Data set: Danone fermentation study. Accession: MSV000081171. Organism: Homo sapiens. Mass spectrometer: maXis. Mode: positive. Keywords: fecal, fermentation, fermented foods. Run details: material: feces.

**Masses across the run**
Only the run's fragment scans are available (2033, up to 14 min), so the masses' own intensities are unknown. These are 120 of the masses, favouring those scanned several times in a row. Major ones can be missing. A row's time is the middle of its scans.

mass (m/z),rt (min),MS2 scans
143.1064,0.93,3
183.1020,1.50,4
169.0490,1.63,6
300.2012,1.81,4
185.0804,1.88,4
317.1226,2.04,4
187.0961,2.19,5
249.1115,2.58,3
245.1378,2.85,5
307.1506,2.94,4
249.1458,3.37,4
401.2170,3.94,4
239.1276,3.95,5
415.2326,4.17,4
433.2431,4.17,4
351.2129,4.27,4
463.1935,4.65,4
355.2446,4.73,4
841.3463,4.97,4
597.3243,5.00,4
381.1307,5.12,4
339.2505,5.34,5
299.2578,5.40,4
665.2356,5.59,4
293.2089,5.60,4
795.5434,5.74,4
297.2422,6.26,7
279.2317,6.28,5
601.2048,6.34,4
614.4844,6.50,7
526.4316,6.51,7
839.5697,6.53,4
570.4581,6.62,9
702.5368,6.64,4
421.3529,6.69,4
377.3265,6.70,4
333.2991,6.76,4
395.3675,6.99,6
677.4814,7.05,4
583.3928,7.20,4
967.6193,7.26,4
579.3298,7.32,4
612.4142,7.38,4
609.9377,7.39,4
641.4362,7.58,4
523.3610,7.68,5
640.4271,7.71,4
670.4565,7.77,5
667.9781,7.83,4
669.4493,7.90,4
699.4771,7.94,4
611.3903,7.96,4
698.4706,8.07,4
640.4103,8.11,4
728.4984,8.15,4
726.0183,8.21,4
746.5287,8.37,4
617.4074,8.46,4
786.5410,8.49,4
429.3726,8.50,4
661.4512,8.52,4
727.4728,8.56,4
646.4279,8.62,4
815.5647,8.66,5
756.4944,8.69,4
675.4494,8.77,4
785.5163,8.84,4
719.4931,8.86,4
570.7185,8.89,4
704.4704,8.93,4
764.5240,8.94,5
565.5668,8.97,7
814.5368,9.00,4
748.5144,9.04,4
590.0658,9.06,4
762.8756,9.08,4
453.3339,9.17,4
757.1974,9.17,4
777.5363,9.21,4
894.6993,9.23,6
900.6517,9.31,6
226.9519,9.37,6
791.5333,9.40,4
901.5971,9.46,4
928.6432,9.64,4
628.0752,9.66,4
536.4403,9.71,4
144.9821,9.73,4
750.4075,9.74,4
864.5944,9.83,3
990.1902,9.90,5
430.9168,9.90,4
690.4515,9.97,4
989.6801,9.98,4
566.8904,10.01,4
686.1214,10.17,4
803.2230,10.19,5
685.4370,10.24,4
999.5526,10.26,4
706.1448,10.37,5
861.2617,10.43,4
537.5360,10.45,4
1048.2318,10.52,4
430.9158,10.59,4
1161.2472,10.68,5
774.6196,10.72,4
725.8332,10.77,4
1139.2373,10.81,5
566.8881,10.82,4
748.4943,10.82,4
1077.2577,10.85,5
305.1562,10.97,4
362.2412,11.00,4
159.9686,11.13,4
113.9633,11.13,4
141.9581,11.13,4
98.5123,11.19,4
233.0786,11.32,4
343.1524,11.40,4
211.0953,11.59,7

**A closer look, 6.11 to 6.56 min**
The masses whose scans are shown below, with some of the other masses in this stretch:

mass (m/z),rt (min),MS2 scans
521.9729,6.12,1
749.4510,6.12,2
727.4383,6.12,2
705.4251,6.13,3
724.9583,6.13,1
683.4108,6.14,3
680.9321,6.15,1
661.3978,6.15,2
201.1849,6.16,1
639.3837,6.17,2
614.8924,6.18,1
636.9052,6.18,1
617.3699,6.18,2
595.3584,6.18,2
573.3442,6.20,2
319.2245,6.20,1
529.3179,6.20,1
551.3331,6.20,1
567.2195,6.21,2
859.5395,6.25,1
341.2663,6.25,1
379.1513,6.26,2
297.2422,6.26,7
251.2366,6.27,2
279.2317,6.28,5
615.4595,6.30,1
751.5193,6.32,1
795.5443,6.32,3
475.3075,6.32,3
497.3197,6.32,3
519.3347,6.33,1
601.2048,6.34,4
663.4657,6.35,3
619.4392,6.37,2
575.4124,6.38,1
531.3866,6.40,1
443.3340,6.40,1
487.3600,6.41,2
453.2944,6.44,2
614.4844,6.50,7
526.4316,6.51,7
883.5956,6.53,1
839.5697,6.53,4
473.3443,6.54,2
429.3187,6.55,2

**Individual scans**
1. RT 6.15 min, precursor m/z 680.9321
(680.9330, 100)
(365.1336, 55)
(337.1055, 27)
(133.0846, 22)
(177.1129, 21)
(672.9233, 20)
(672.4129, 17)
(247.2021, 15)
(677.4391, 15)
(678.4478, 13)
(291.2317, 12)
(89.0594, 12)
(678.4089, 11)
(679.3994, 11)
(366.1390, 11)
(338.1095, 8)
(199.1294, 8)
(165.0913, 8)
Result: By mass alone: 89.0594 C4H9O2+. Formula: undetermined. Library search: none.

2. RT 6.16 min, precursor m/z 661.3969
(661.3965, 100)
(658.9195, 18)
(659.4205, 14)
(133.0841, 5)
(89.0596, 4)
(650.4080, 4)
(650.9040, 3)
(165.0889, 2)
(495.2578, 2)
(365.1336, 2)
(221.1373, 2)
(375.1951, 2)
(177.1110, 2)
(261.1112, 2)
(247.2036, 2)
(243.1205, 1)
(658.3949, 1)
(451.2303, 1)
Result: By mass alone: 89.0596 C4H9O2+. Formula: undetermined. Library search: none.

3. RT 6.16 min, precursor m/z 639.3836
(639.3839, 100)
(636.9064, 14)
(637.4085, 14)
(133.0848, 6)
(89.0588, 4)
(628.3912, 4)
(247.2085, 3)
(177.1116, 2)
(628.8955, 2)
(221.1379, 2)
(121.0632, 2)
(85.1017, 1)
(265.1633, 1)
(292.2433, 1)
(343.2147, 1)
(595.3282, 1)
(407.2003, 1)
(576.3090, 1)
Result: By mass alone: 89.0588 C4H9O2+, 85.1017 C6H13+. Formula: undetermined. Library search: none.

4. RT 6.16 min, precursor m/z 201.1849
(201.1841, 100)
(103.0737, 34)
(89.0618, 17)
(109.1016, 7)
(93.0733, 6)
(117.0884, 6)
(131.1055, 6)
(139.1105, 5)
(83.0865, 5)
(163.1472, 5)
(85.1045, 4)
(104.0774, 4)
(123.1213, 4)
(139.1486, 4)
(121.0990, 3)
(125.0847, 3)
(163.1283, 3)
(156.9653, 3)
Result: Ion formula C12H25O2+; adduct and structure open. This scan alone may not settle the call.

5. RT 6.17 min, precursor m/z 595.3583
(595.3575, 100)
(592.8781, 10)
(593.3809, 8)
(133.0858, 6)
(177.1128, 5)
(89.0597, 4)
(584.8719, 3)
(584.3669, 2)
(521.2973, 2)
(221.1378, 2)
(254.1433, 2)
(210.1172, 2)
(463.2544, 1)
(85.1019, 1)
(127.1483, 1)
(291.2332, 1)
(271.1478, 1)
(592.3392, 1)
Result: By mass alone: 127.1483 C9H19+, 89.0597 C4H9O2+, 85.1019 C6H13+. Formula: undetermined. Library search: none.

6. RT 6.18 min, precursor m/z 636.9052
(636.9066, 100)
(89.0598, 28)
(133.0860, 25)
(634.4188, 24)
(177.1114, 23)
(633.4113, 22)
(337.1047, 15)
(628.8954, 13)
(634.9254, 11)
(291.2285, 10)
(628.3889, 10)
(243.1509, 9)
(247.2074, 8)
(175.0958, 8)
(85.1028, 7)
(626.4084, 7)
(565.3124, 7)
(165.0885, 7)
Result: By mass alone: 133.0860 C6H13O3+, 89.0598 C4H9O2+. Formula: undetermined. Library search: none.

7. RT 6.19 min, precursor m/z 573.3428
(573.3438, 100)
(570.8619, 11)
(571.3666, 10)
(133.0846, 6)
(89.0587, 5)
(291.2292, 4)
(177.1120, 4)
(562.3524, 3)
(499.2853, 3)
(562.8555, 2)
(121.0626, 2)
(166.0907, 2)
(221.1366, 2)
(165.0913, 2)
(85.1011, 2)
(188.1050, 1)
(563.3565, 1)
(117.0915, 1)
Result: By mass alone: 117.0915 C6H13O2+, 89.0587 C4H9O2+, 85.1011 C6H13+. Formula: undetermined. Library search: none.

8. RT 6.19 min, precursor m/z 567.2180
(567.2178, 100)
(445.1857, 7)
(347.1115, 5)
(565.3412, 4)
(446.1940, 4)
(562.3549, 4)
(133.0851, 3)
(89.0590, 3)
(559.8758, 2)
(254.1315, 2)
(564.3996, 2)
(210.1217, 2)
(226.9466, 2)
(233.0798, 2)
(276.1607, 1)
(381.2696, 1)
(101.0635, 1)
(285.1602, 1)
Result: Ion formula probably C29H36NaO10+. This scan alone may not settle the call.

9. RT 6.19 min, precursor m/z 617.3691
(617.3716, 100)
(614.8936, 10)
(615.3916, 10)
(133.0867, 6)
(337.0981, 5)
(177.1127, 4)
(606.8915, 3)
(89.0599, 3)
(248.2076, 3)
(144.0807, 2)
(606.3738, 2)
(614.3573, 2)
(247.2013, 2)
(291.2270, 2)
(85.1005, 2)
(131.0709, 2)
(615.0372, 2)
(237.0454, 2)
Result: By mass alone: 144.0807 C10H10N+, 133.0867 C6H13O3+, 131.0709 C6H11O3+, 89.0599 C4H9O2+, 85.1005 C6H13+. Formula: undetermined. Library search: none.

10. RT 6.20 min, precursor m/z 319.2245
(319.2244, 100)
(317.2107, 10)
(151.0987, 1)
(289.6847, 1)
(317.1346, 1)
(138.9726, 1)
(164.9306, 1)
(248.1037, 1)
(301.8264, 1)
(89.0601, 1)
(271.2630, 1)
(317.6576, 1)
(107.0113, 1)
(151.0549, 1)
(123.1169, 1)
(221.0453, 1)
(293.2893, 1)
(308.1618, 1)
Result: By mass alone: 123.1169 C9H15+, 89.0601 C4H9O2+. Formula: undetermined. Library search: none.

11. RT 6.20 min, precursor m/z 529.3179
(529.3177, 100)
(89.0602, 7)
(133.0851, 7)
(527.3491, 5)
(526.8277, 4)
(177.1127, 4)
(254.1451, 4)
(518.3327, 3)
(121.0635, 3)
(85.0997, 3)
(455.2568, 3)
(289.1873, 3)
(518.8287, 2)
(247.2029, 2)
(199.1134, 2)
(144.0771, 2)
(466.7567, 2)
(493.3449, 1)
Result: Ion formula probably C31H45O7+. This scan alone may not settle the call.

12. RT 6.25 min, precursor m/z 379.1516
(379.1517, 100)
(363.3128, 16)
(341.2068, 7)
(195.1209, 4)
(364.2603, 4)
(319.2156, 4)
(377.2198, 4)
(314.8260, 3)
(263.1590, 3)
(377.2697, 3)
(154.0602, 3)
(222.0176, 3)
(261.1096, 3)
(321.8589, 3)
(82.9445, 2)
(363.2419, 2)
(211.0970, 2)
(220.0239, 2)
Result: By mass alone: 154.0602 C6H8N3O2+. Formula: undetermined. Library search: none.

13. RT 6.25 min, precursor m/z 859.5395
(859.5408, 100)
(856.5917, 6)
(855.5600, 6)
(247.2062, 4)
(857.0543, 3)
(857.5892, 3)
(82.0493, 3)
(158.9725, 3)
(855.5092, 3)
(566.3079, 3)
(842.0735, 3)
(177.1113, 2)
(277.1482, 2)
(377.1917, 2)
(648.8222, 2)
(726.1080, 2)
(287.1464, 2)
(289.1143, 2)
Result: Ion formula probably C43H80NaO15+. This scan alone may not settle the call.

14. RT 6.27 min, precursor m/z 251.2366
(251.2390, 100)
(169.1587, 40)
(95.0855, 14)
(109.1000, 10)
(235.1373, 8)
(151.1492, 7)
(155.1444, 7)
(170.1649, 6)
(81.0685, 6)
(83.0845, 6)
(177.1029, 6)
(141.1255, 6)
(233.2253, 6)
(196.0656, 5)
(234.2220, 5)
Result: Mass differences fit H2O to 233.2253. Formula candidates: C17H31O+ 0.88. If C17H31O+: assigned product ions: 233.2253 C17H29+, 169.1587 C11H21O+, 109.1000 C8H13+, 95.0855 C7H11+, 83.0845 C6H11+. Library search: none.

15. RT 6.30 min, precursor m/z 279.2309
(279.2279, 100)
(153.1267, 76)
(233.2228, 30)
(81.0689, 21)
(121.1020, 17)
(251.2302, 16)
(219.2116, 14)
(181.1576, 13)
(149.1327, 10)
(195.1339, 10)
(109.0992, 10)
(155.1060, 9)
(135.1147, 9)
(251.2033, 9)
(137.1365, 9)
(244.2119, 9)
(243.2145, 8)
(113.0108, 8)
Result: By mass alone: 149.1327 C11H17+, 121.1020 C9H13+, 81.0689 C6H9+. Formula: undetermined. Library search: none.

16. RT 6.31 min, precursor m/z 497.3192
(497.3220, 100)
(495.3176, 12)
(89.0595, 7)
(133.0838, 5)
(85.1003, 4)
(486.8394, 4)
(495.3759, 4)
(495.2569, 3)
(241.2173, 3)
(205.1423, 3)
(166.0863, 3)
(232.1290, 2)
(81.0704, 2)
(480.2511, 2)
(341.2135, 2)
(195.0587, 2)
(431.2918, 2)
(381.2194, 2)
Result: By mass alone: 89.0595 C4H9O2+, 85.1003 C6H13+, 81.0704 C6H9+. Formula: undetermined. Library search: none.

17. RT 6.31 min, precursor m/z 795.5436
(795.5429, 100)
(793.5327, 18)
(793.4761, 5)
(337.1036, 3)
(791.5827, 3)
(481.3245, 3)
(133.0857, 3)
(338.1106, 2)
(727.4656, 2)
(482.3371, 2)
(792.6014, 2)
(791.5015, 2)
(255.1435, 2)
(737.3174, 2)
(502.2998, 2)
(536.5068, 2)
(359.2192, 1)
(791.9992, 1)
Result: Ion formula probably C39H80NaO14+. Another ion of the same compound would help confirm this.

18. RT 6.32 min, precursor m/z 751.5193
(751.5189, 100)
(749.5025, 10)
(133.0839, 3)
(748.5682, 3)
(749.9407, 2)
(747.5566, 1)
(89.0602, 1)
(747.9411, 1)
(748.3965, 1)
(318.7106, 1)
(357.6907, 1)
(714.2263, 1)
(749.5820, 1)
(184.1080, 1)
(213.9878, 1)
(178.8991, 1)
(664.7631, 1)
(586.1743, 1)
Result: Ion formula probably C37H76NaO13+. Another ion of the same compound would help confirm this.

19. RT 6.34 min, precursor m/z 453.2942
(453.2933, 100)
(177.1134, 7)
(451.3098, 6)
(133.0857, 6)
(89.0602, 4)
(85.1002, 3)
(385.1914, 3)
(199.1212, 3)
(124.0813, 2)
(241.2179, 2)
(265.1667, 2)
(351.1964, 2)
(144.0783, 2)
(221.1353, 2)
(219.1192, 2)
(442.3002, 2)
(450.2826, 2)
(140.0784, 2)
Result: By mass alone: 89.0602 C4H9O2+, 85.1002 C6H13+. Formula: undetermined. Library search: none.

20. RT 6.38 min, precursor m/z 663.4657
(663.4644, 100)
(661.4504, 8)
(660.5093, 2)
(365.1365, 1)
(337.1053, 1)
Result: Ion formula probably C33H68NaO11+. Another ion of the same compound would help confirm this.

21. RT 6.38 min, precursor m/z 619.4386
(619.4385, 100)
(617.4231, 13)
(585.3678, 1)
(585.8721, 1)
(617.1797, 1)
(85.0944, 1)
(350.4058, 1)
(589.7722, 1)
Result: Ion formula probably C31H64NaO10+. Another ion of the same compound would help confirm this.

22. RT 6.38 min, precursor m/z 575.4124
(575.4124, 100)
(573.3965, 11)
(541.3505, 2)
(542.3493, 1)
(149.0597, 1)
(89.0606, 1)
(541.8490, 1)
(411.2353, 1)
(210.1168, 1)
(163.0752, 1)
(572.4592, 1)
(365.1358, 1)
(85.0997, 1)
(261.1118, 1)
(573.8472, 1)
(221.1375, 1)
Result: Ion formula probably C29H60NaO9+. Another ion of the same compound would help confirm this.

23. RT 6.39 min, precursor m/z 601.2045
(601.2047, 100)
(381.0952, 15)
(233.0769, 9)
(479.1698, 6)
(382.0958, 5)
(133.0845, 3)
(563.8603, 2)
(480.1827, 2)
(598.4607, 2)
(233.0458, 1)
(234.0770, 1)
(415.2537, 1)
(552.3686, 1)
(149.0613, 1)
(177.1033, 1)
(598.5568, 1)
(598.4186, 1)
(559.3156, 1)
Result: Ion formula probably C32H34NaO10+. This scan alone may not settle the call.
Peak assignments: 601.2047: C32H34NaO10+ (precursor); 233.0769: C11H14NaO4+

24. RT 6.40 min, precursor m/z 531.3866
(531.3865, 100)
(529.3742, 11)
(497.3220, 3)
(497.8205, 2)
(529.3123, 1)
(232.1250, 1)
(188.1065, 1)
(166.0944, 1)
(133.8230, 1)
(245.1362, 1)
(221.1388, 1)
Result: Ion formula probably C27H56NaO8+. Another ion of the same compound would help confirm this.

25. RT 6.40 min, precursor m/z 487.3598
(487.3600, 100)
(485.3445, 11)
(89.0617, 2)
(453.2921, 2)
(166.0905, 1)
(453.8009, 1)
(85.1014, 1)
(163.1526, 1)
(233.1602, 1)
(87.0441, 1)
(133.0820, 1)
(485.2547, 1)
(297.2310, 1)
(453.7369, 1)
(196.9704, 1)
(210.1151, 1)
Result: Ion formula probably C25H52NaO7+. Another ion of the same compound would help confirm this.

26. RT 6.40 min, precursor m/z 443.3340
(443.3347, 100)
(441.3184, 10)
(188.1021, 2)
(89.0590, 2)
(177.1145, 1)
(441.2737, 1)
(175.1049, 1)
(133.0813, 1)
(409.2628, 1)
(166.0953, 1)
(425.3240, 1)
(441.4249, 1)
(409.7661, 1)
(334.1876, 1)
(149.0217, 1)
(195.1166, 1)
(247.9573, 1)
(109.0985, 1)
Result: Ion formula probably C23H48NaO6+.

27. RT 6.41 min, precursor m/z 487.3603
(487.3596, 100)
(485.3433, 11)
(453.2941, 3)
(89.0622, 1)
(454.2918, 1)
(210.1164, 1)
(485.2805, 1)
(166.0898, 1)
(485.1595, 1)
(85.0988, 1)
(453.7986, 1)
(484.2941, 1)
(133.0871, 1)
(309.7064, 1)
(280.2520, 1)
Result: Ion formula probably C25H52NaO7+. Another ion of the same compound would help confirm this.

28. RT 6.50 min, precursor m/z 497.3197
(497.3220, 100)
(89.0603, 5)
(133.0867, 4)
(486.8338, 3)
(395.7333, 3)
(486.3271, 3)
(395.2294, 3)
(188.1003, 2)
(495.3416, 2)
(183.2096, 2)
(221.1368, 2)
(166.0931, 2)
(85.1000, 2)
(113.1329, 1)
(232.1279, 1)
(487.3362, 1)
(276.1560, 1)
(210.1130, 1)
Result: By mass alone: 113.1329 C8H17+, 89.0603 C4H9O2+. Formula: undetermined. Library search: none.

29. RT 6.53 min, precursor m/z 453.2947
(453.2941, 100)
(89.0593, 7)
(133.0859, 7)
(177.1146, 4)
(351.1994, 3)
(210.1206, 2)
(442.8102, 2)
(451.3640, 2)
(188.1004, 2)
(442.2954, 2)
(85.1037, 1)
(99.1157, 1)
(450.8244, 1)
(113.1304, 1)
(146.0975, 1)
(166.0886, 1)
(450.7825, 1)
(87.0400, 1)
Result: By mass alone: 133.0859 C6H13O3+, 89.0593 C4H9O2+. Formula: undetermined. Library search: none.

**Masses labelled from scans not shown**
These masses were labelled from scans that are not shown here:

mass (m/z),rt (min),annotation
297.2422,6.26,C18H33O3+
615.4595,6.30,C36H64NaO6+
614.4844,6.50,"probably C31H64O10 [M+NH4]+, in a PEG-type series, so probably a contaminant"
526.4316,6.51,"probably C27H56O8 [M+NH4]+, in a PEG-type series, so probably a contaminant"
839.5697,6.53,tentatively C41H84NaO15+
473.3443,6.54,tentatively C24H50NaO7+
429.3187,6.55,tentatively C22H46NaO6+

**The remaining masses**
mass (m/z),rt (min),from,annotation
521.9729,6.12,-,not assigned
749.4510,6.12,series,"likely an ethoxylated polymer, one of a series 44.026 Da apart in neutral mass"
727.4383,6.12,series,"likely an ethoxylated polymer, one of a series 44.026 Da apart in neutral mass"
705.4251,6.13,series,"likely an ethoxylated polymer, one of a series 44.026 Da apart in neutral mass"
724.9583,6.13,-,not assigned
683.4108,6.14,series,"likely an ethoxylated polymer, one of a series 44.026 Da apart in neutral mass"
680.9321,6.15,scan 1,not assigned
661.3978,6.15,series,"likely an ethoxylated polymer, one of a series 44.026 Da apart in neutral mass"
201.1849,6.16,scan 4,probably C12H25O2+
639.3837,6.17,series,"likely an ethoxylated polymer, one of a series 44.026 Da apart in neutral mass"
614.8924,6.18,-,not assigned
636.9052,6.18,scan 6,not assigned
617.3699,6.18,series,"likely an ethoxylated polymer, one of a series 44.026 Da apart in neutral mass"
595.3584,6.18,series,"likely an ethoxylated polymer, one of a series 44.026 Da apart in neutral mass"
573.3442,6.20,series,"likely an ethoxylated polymer, one of a series 44.026 Da apart in neutral mass"
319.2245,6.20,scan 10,not assigned
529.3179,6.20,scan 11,"tentatively C31H45O7+, in a PEG-type series, so probably a contaminant"
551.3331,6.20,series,"likely an ethoxylated polymer, one of a series 44.026 Da apart in neutral mass"
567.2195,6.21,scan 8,tentatively C29H36NaO10+
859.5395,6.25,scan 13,tentatively C43H80NaO15+
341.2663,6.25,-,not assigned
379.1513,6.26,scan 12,not assigned
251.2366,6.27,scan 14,not assigned
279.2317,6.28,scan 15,not assigned
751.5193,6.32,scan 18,tentatively C37H76NaO13+
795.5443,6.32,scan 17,tentatively C39H80NaO14+
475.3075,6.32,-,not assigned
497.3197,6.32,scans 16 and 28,not assigned
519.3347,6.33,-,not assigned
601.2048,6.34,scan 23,tentatively C32H34NaO10+
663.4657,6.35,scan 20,"tentatively C33H68NaO11+, in a PEG-type series, so probably a contaminant"
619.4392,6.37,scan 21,"tentatively C31H64NaO10+, in a PEG-type series, so probably a contaminant"
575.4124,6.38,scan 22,"tentatively C29H60NaO9+, in a PEG-type series, so probably a contaminant"
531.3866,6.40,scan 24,"tentatively C27H56NaO8+, in a PEG-type series, so probably a contaminant"
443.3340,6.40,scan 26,"tentatively C23H48NaO6+, in a PEG-type series, so probably a contaminant"
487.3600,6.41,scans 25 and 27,"tentatively C25H52NaO7+, in a PEG-type series, so probably a contaminant"
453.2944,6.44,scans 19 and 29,not assigned
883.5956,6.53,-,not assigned